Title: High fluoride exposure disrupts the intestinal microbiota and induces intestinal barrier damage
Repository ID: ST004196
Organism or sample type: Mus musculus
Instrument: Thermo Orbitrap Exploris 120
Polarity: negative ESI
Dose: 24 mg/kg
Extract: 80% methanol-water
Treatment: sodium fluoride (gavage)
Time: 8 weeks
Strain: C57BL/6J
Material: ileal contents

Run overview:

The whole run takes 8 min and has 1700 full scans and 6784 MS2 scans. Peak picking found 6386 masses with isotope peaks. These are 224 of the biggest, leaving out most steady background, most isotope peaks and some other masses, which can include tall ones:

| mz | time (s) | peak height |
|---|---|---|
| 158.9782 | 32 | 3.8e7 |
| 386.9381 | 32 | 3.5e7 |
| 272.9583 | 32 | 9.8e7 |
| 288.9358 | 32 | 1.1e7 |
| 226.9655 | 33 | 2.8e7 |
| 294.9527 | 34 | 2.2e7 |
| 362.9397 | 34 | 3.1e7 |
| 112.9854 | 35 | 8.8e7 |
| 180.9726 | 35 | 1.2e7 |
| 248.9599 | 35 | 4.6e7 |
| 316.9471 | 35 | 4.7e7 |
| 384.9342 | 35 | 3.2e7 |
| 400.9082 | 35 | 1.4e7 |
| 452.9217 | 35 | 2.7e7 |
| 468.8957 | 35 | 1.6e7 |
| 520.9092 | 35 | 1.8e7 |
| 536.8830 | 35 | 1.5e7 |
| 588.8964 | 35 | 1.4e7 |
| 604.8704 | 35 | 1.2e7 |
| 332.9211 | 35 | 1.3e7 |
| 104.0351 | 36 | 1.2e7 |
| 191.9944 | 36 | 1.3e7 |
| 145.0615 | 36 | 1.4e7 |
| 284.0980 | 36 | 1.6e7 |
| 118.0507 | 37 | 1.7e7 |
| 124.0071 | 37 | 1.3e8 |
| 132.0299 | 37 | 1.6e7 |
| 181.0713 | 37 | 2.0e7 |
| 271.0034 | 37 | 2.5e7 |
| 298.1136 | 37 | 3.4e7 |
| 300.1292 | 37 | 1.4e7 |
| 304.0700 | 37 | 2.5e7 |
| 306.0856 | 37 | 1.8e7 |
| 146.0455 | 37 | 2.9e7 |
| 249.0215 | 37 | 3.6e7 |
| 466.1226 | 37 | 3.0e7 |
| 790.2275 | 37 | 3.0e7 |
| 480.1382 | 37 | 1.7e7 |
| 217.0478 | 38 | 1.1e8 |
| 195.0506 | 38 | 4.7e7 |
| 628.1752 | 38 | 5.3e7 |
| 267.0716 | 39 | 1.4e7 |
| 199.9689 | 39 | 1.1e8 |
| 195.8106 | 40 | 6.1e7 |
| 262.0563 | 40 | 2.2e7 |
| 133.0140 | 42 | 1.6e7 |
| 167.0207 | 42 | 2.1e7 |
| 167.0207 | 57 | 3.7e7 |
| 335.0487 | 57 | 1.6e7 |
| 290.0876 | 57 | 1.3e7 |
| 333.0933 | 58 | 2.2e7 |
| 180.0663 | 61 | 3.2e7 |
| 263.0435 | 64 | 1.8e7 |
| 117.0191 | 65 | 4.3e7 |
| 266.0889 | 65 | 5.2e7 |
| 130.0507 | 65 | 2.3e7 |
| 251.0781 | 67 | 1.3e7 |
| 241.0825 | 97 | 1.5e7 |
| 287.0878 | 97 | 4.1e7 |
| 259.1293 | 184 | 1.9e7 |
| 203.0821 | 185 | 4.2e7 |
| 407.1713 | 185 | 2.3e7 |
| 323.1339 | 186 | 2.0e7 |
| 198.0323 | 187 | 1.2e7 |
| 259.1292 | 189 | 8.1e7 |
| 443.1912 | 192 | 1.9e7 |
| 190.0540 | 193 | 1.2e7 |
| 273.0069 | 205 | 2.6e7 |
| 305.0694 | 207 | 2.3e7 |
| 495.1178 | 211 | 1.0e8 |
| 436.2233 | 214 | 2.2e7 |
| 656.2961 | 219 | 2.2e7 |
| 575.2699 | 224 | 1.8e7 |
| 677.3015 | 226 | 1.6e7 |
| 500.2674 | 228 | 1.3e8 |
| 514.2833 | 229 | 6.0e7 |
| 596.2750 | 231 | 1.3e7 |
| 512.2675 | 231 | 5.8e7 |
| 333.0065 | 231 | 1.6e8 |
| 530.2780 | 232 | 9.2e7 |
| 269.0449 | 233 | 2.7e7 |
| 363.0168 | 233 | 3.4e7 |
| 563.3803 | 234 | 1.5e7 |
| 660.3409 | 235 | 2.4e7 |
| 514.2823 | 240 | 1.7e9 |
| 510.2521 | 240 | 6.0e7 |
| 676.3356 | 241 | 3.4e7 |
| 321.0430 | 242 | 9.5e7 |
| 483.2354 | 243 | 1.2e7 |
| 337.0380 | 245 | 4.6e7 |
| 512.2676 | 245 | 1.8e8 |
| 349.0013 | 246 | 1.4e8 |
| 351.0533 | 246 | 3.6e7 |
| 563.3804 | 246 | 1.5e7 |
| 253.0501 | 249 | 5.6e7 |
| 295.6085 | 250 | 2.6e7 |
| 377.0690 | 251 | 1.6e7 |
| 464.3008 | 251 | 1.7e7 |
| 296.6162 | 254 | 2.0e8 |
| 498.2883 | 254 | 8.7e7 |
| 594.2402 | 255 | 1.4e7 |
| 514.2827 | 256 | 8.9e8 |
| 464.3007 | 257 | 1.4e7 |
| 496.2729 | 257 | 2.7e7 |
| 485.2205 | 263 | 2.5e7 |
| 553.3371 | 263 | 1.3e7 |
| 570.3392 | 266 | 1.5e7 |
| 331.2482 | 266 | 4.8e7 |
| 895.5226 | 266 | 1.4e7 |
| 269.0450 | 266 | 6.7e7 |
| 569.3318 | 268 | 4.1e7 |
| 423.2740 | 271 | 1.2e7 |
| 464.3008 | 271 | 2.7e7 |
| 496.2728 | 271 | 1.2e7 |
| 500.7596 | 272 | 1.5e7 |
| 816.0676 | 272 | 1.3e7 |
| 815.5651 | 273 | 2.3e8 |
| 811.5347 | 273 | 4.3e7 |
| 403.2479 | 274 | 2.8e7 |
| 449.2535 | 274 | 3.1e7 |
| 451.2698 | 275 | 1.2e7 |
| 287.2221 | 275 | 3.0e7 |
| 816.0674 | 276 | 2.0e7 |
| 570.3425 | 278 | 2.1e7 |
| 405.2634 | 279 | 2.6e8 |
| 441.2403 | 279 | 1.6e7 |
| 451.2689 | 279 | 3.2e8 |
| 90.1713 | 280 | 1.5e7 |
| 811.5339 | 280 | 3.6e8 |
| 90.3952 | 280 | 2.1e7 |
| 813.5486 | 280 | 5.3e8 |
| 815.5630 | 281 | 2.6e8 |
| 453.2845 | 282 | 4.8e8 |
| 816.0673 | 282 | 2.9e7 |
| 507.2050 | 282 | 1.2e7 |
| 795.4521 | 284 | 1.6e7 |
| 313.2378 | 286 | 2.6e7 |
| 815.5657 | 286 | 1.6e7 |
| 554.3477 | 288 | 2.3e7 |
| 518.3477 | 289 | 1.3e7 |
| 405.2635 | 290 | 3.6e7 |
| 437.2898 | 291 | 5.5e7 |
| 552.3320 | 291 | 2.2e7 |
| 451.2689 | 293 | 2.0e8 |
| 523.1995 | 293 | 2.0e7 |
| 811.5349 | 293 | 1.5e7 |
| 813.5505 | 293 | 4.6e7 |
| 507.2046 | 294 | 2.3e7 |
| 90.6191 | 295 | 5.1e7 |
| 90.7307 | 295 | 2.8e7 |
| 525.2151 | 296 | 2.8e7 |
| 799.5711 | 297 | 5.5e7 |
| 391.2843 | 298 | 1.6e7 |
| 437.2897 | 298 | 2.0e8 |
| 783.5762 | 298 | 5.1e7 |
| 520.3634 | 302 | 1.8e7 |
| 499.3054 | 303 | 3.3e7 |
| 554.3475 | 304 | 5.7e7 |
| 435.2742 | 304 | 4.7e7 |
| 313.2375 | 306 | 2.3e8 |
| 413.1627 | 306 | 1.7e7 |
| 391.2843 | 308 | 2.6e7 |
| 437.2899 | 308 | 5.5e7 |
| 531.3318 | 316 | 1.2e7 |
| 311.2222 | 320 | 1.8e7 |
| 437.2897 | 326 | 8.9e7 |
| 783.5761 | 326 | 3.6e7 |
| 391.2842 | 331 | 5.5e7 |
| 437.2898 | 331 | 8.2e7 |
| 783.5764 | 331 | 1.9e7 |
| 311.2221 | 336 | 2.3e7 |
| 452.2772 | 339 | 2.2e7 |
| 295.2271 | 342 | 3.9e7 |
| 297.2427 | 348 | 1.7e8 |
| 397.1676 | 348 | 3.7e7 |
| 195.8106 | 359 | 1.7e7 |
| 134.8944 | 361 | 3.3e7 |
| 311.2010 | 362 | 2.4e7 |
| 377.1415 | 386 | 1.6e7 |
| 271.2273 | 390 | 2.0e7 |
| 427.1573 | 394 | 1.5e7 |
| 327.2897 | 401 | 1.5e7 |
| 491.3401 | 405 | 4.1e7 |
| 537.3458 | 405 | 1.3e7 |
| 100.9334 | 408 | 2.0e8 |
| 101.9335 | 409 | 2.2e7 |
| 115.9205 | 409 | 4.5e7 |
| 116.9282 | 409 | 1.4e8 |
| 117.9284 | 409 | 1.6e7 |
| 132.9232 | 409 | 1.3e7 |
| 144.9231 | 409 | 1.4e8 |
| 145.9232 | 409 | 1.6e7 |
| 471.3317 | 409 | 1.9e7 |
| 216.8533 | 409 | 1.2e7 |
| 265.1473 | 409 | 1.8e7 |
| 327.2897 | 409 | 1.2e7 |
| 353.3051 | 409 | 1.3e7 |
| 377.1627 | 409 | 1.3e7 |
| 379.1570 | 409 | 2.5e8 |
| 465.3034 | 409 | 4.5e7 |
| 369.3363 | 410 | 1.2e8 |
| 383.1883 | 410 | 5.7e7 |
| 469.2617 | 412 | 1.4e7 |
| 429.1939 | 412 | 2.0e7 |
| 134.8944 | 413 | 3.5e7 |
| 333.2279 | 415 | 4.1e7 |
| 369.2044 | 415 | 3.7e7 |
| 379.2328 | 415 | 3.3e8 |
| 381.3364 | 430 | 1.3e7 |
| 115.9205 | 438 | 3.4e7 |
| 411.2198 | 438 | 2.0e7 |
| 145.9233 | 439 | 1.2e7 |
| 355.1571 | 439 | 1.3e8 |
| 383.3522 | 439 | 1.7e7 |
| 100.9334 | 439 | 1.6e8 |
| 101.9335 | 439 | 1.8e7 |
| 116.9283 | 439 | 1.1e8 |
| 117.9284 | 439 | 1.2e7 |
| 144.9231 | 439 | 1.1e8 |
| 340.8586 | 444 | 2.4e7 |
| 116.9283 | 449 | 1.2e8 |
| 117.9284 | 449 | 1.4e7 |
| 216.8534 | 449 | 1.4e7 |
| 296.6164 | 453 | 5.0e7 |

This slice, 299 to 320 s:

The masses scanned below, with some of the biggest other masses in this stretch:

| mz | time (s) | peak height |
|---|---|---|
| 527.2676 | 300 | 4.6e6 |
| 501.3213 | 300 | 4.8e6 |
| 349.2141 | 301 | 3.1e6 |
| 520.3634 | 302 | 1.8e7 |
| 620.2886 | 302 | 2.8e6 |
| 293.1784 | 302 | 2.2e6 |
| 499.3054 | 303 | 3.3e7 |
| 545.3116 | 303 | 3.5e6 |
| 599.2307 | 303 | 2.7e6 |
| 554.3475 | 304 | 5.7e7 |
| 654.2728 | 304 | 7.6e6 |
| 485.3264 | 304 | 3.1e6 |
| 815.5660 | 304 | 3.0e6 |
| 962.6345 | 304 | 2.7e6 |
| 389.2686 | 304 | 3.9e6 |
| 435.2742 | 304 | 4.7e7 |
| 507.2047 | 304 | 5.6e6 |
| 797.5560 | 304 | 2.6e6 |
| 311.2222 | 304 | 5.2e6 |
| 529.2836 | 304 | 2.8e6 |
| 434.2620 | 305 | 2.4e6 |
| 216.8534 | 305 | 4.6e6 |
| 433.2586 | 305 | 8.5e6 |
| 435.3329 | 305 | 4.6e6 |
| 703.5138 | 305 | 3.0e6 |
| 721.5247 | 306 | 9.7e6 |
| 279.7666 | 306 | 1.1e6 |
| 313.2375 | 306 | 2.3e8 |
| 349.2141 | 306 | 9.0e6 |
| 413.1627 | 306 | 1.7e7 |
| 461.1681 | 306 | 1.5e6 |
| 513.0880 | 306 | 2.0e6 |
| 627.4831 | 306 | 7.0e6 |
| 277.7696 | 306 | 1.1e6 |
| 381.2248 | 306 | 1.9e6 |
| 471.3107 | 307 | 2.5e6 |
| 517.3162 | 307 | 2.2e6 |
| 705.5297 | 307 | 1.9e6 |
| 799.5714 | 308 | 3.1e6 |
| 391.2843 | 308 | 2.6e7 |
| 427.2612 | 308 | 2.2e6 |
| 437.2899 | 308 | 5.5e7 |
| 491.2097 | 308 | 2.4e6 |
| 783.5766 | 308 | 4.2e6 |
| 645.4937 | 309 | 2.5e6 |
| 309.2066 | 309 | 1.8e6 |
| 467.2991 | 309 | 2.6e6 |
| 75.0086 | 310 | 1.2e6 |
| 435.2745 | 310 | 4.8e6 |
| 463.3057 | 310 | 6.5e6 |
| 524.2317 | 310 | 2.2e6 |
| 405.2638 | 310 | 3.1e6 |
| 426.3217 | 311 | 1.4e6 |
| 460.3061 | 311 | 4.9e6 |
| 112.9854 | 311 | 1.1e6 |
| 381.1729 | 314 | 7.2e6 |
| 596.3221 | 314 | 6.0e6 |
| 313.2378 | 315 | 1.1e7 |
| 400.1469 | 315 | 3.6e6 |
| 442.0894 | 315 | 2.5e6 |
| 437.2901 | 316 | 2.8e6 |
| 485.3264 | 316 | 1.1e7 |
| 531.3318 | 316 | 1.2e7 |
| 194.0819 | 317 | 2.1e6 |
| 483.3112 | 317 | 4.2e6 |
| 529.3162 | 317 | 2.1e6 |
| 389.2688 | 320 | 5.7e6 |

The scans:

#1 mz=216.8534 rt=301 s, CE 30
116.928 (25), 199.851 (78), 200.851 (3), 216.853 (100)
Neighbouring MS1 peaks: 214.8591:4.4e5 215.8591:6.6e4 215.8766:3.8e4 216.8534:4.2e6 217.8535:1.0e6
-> Likely inorganic or metal-containing ion.

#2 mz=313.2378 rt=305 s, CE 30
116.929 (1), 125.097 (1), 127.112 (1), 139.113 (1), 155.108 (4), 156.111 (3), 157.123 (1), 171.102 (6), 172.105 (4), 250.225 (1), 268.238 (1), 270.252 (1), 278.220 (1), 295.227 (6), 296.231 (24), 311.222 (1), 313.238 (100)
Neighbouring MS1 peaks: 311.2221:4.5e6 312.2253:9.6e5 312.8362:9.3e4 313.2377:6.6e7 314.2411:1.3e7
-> Likely formula C18H34O4 ([M-H]-, ion C18H33O4-).

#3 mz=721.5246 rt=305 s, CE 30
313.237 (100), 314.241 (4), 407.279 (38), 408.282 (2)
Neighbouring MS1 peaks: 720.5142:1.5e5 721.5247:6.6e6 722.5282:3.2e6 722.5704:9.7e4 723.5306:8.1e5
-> Ion formula probably C42H73O9-.
Peak assignments:
  313.237: C18H33O4-
  407.279: C24H39O5-

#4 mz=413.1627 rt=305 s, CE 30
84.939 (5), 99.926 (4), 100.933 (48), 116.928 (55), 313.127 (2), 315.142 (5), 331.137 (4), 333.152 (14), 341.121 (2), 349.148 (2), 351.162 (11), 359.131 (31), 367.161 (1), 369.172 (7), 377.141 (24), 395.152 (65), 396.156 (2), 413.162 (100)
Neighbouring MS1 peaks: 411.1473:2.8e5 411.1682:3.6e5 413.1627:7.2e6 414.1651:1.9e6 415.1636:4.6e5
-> Mass differences fit H2O to 395.152, 2 H2O to 377.141, CO2 to 369.172, 3 H2O to 359.131. No confident formula. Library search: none.

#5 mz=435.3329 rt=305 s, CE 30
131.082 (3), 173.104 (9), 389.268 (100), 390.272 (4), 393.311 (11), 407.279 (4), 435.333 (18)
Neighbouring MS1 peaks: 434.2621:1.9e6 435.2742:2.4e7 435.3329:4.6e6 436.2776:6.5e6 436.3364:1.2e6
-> Likely the lipid FA 18:2 amide of arginine (C24H44N4O3, [M-H]-). The spectrum may be mixed.
Peak assignments:
  173.104: C6H13N4O2-
  389.268: C22H35N3O3-•
  393.311: C23H41N2O3- (loss of CH2N2)
  435.333: C24H43N4O3- precursor

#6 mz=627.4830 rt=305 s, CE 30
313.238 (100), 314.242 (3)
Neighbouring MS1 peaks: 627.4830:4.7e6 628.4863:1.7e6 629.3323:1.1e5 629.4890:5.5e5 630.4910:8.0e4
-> Elutes with scan 2, and together they fit one molecule, C18H34O4, as [M-H]- there and [2M-H]- here. The ion is then C36H67O8-.
Peak assignments:
  313.238: C18H33O4-

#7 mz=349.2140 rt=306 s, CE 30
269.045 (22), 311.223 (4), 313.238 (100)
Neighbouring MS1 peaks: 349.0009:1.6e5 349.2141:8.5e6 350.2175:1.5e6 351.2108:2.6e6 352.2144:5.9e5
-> Appears at about the same time as scan 2, and the two masses fit one molecule, C18H34O4, as [M-H]- there and [M+Cl]- here. That would make the ion C18H34ClO4-.
Possible structures for C18H34O4 [M+Cl]- (probability):
  9-hydroxy-9-(5-pentyloxolan-2-yl)nonanoic acid, CCCCCC1CCC(C(O)CCCCCCCC(=O)O)O1 (10%)
  something else (90%)
Peak assignments:
  313.238: C18H33O4- (loss of HCl)

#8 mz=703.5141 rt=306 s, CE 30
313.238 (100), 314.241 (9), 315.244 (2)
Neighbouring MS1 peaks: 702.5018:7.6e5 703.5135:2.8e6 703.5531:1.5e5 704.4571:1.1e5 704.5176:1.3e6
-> Ion formula probably C42H71O8-.
Peak assignments:
  313.238: C18H33O4-

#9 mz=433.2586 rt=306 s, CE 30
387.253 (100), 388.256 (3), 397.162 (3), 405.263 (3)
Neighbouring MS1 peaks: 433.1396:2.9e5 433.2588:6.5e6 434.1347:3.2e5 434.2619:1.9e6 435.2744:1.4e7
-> Ion formula probably C25H37O6-. Class: Steroids and steroid derivatives.
Peak assignments:
  387.253: C24H35O4- (loss of CH2O2)

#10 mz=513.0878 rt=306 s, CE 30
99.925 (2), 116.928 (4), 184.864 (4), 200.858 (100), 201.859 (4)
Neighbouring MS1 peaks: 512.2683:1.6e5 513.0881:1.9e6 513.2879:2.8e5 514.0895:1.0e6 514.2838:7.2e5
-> Likely inorganic or metal-containing ion.

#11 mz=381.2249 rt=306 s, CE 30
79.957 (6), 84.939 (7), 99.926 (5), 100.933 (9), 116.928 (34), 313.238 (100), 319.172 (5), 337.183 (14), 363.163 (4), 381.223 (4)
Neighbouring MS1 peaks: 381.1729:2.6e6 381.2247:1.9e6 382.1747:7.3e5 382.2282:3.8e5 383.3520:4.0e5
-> Elutes with scan 2, and together they fit one molecule, C18H34O4, as [M-H]- there and [M-H+HCOONa]- here. Tentatively the lipid FA 18:1;O2 (C18H34O4, [M-H+HCOONa]-). Another ion of the same compound would help confirm this. The spectrum may be mixed.
Peak assignments:
  313.238: C18H33O4- (loss of CHNaO2)
  381.223: C19H34NaO6- precursor

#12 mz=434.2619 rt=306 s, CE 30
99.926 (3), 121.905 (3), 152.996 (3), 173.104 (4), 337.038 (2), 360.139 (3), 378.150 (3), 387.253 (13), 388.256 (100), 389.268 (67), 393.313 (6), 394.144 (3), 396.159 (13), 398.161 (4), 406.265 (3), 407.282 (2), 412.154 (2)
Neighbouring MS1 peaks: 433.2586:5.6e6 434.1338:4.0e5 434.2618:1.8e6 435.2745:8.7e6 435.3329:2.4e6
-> Ion formula probably C25H37O6-. What was isolated is the M+1 isotope of that ion.

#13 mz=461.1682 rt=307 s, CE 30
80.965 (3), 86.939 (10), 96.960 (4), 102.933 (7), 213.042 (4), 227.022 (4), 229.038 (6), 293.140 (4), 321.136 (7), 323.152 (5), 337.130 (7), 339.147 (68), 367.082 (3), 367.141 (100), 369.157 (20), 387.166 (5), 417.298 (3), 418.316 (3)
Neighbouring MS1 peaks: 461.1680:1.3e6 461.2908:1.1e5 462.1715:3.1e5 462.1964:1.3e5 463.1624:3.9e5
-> No confident formula. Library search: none.

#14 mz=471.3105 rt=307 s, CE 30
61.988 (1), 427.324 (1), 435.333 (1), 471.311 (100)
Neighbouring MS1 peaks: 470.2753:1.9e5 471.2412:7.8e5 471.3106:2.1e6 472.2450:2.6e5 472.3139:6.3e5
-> Ion formula probably C29H43O5-. This scan alone may not settle the call.

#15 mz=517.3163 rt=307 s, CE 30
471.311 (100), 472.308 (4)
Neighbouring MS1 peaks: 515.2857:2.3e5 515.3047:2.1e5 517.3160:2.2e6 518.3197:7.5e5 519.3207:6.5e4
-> Ion formula probably C30H45O7-.
Peak assignments:
  471.311: C29H43O5- (loss of CH2O2)

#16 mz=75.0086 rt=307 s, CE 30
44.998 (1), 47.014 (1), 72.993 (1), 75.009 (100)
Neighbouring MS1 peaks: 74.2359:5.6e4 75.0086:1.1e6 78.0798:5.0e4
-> Composition C2H3O3-; not identified further.
Peak assignments:
  44.998: CHO2- (loss of CH2O)
  47.014: CH3O2- (loss of CO)
  75.009: C2H3O3- precursor

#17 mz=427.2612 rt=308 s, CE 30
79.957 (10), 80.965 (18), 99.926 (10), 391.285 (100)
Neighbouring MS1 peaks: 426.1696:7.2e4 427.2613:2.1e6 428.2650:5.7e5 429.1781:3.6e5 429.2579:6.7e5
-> [M+Cl]- of C24H40O4; a weak lead is ChenoDeoxyCholic acid, CC(CCC(=O)O)C1CCC2C3C(O)CC4CC(O)CCC4(C)C3CCC12C or something close to it.
Possible structures for C24H40O4 [M+Cl]- (probability):
  ChenoDeoxyCholic acid, CC(CCC(=O)O)C1CCC2C3C(O)CC4CC(O)CCC4(C)C3CCC12C (17%)
  Deoxycholic acid, CC(CCC(=O)O)C1CCC2C3CCC4CC(O)CCC4(C)C3CC(O)C12C (12%)
  Hyodeoxycholic acid, CC(CCC(=O)O)C1CCC2C3CC(O)C4CC(O)CCC4(C)C3CCC12C (4%)
  something else (67%)
Peak assignments:
  391.285: C24H39O4- (loss of HCl)

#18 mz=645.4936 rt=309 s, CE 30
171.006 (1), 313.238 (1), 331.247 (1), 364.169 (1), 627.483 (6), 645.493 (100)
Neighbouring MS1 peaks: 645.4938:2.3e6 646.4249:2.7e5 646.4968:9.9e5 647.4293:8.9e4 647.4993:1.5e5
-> Likely formula C36H70O9 ([M-H]-, ion C36H69O9-).
Possible structures for C36H70O9 [M-H]- (probability):
  O=C(O)CCCCCCCC(O)C(O)CCCCCCCCOC(=O)CCCCCCCC(O)C(O)CCCCCCCCO (24%)
  O=C(O)CCCCCCCC(OC(CCCCCCCC(=O)O)C(O)CCCCCCCCO)C(O)CCCCCCCCO (in silico) (3%)
  something else (73%)
Peak assignments:
  313.238: C18H33O4-
  627.483: C36H67O8- (loss of H2O)
  645.493: C36H69O9- precursor

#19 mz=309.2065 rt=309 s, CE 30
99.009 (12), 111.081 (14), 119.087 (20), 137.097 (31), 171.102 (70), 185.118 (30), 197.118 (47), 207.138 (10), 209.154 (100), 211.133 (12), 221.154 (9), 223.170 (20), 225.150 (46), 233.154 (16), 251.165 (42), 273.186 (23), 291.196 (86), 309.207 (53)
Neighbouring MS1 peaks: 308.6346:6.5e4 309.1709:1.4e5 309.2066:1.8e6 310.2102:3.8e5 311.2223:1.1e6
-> Composition C18H29O4-; not identified further. This scan alone may not settle the call.
Peak assignments:
  99.009: C4H3O3-
  111.081: C7H11O-
  119.087: C9H11-
  137.097: C9H13O-
  171.102: C9H15O3-
  185.118: C10H17O3-
  197.118: C11H17O3-
  207.138: C13H19O2-
  209.154: C13H21O2-
  211.133: C12H19O3- (loss of C6H10O)
  221.154: C14H21O2- (loss of C4H8O2)
  223.170: C14H23O2- (loss of C4H6O2)
  225.150: C13H21O3- (loss of C5H8O)
  233.154: C15H21O2- (loss of C3H8O2)
  251.165: C15H23O3- (loss of C3H6O)
  273.186: C18H25O2- (loss of 2 H2O)
  291.196: C18H27O3- (loss of H2O)
  309.207: C18H29O4- precursor

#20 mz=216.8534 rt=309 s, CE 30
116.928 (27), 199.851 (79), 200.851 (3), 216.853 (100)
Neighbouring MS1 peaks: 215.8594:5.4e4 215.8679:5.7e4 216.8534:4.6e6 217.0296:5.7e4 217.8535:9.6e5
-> Likely inorganic or metal-containing ion.

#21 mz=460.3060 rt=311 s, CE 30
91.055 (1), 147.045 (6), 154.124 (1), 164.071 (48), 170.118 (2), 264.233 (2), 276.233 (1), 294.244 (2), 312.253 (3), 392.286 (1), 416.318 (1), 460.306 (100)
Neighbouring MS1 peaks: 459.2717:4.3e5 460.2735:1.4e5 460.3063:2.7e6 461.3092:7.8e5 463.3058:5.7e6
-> Likely formula C27H43NO5 ([M-H]-, ion C27H42NO5-). Class: Carboxylic acids and derivatives.
Possible structures for C27H43NO5 [M-H]- (probability):
  O=C(CCCCCCCC1OC1CCCCCCCCO)NC(Cc1ccccc1)C(=O)O (in silico) (17%)
  something else (83%)
Peak assignments:
  147.045: C9H7O2-
  164.071: C9H10NO2-
  294.244: C18H32NO2-
  312.253: C18H34NO3-
  460.306: C27H42NO5- precursor

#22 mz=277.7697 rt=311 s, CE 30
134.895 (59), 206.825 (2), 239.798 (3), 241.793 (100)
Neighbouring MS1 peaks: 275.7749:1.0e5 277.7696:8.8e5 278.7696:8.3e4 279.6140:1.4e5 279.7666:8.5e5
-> Likely inorganic or metal-containing ion.

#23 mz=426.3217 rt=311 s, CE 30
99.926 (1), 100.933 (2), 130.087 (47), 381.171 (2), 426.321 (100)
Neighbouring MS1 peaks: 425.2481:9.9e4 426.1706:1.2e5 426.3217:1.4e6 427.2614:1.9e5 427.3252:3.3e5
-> Likely formula C24H45NO5 ([M-H]-, ion C24H44NO5-). Class: Carboxylic acids and derivatives.
Possible structures for C24H45NO5 [M-H]- (probability):
  CC(C)CC(NC(=O)CCCCCCCC1OC1CCCCCCCCO)C(=O)O (in silico) (9%)
  CCC(C)C(NC(=O)CCCCCCCC1OC1CCCCCCCCO)C(=O)O (in silico) (8%)
  something else (83%)
Peak assignments:
  130.087: C6H12NO2-
  426.321: C24H44NO5- precursor

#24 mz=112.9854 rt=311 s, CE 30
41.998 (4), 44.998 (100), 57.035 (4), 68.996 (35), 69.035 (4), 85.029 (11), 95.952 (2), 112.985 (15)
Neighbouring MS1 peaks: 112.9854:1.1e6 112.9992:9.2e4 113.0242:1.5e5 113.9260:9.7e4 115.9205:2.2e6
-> Composition C2F3O2-; not identified further. Much of the strong signal is not assigned to this ion.

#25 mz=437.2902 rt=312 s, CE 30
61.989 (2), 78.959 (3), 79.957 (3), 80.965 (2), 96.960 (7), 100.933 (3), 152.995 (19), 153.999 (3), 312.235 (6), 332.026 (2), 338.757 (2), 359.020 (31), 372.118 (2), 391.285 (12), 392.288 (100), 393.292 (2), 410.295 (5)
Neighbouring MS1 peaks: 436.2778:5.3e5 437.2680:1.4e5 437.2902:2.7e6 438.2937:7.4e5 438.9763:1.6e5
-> Elutes with scan 17, and together they fit one molecule, C24H40O4, as [M+Cl]- there and [M+HCOO]- here. That would make the ion C25H41O6-.

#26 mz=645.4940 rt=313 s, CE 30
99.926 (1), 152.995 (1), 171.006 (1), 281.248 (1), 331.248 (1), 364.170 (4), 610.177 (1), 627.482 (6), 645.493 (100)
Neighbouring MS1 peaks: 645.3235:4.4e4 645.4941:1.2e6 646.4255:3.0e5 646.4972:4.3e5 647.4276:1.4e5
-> Ion formula probably C36H69O9-. This scan alone may not settle the call.

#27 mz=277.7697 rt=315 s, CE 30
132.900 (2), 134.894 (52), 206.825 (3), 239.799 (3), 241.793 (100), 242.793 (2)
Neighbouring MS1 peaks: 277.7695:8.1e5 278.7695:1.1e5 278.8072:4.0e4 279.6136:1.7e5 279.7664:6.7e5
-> Likely inorganic or metal-containing ion.

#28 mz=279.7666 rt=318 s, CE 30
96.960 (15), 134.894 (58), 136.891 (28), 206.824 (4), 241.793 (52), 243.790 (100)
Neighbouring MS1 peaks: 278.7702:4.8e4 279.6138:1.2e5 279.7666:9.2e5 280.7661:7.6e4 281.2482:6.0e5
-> Likely inorganic or metal-containing ion.

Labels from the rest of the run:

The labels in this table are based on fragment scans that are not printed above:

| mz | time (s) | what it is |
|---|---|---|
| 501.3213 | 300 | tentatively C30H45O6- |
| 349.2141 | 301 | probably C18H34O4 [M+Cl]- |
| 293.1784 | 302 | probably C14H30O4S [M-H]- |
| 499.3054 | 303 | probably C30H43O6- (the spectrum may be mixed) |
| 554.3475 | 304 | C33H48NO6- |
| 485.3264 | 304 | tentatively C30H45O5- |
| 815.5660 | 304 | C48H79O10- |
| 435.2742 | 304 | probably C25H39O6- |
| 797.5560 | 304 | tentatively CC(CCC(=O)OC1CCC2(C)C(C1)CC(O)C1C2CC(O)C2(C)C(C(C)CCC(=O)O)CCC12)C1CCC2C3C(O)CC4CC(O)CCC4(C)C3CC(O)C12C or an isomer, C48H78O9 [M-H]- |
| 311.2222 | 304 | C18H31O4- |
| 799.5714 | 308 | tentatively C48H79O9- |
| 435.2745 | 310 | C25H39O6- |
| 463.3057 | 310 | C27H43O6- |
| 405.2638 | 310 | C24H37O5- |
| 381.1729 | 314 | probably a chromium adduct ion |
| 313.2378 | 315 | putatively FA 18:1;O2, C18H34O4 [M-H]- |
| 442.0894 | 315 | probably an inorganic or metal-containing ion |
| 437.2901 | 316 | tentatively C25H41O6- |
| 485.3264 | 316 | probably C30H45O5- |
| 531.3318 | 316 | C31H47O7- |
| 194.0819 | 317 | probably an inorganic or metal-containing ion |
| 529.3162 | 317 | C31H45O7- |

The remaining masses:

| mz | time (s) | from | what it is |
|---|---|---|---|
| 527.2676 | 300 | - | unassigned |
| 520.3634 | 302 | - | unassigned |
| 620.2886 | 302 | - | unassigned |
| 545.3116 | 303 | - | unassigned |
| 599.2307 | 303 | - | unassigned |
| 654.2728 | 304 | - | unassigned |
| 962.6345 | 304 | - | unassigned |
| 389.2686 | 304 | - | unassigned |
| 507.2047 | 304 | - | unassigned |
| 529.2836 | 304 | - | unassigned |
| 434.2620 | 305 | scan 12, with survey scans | probably an isotope peak of 433.2586 |
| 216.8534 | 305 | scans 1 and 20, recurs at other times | probably an inorganic or metal-containing ion (perhaps background, or a peak's tail) |
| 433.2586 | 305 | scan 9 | tentatively C25H37O6- |
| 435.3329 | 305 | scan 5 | likely FA 18:2 amide of arginine, C24H44N4O3 [M-H]- (the spectrum may be mixed) |
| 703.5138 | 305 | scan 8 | tentatively C42H71O8- |
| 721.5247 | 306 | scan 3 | tentatively C42H73O9- |
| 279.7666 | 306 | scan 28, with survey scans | probably an isotope peak of 277.7696 |
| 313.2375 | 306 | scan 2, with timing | probably [M-H]- of the molecule that gives 381.2248 (tentatively FA 18:1;O2) |
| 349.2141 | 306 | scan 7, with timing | probably [M+Cl]- of the molecule that gives 381.2248 (tentatively FA 18:1;O2) |
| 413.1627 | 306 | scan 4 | unassigned |
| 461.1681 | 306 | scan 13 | unassigned |
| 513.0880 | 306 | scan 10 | probably an inorganic or metal-containing ion |
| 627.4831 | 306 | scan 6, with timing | probably [2M-H]- of the molecule that gives 381.2248 (tentatively FA 18:1;O2) |
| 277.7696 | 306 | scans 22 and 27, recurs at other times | probably an inorganic or metal-containing ion (perhaps background, or a peak's tail) |
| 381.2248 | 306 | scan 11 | tentatively FA 18:1;O2, C18H34O4 [M-H+HCOONa]- (the spectrum may be mixed) |
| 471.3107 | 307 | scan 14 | tentatively C29H43O5- |
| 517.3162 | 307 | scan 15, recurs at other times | tentatively C30H45O7- (perhaps background, or a peak's tail) |
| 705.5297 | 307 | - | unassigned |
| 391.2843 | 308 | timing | probably [M-H]- of the molecule that gives 427.2612 (tentatively ChenoDeoxyCholic acid or an isomer) |
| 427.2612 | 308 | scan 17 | tentatively ChenoDeoxyCholic acid or an isomer, C24H40O4 [M+Cl]- |
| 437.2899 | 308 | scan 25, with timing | probably [M+HCOO]- of the molecule that gives 427.2612 (tentatively ChenoDeoxyCholic acid or an isomer) |
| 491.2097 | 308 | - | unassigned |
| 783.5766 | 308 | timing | probably [2M-H]- of the molecule that gives 427.2612 (tentatively ChenoDeoxyCholic acid or an isomer) |
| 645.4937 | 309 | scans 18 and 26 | probably C36H70O9 [M-H]- |
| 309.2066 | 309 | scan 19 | probably C18H29O4- |
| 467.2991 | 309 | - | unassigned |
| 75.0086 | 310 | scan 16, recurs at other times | C2H3O3- (perhaps background, or a peak's tail) |
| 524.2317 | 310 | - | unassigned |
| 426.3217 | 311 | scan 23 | probably C24H45NO5 [M-H]- |
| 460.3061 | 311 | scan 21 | probably C27H43NO5 [M-H]- |
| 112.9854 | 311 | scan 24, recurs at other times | probably C2F3O2- (the spectrum may be mixed) (perhaps background, or a peak's tail) |
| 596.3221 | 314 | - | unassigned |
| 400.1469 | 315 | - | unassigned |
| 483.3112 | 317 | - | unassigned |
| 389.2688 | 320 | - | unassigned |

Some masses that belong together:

- At 306 s, 4 masses probably come from one molecule, tentatively FA 18:1;O2 (C18H34O4): 381.2248 [M-H+HCOONa]-, 313.2375 [M-H]-, 349.2141 [M+Cl]- and 627.4831 [2M-H]-.
- At 308 s, 4 masses probably come from one molecule, tentatively ChenoDeoxyCholic acid or an isomer (C24H40O4): 427.2612 [M+Cl]-, 391.2843 [M-H]-, 437.2899 [M+HCOO]- and 783.5766 [2M-H]-.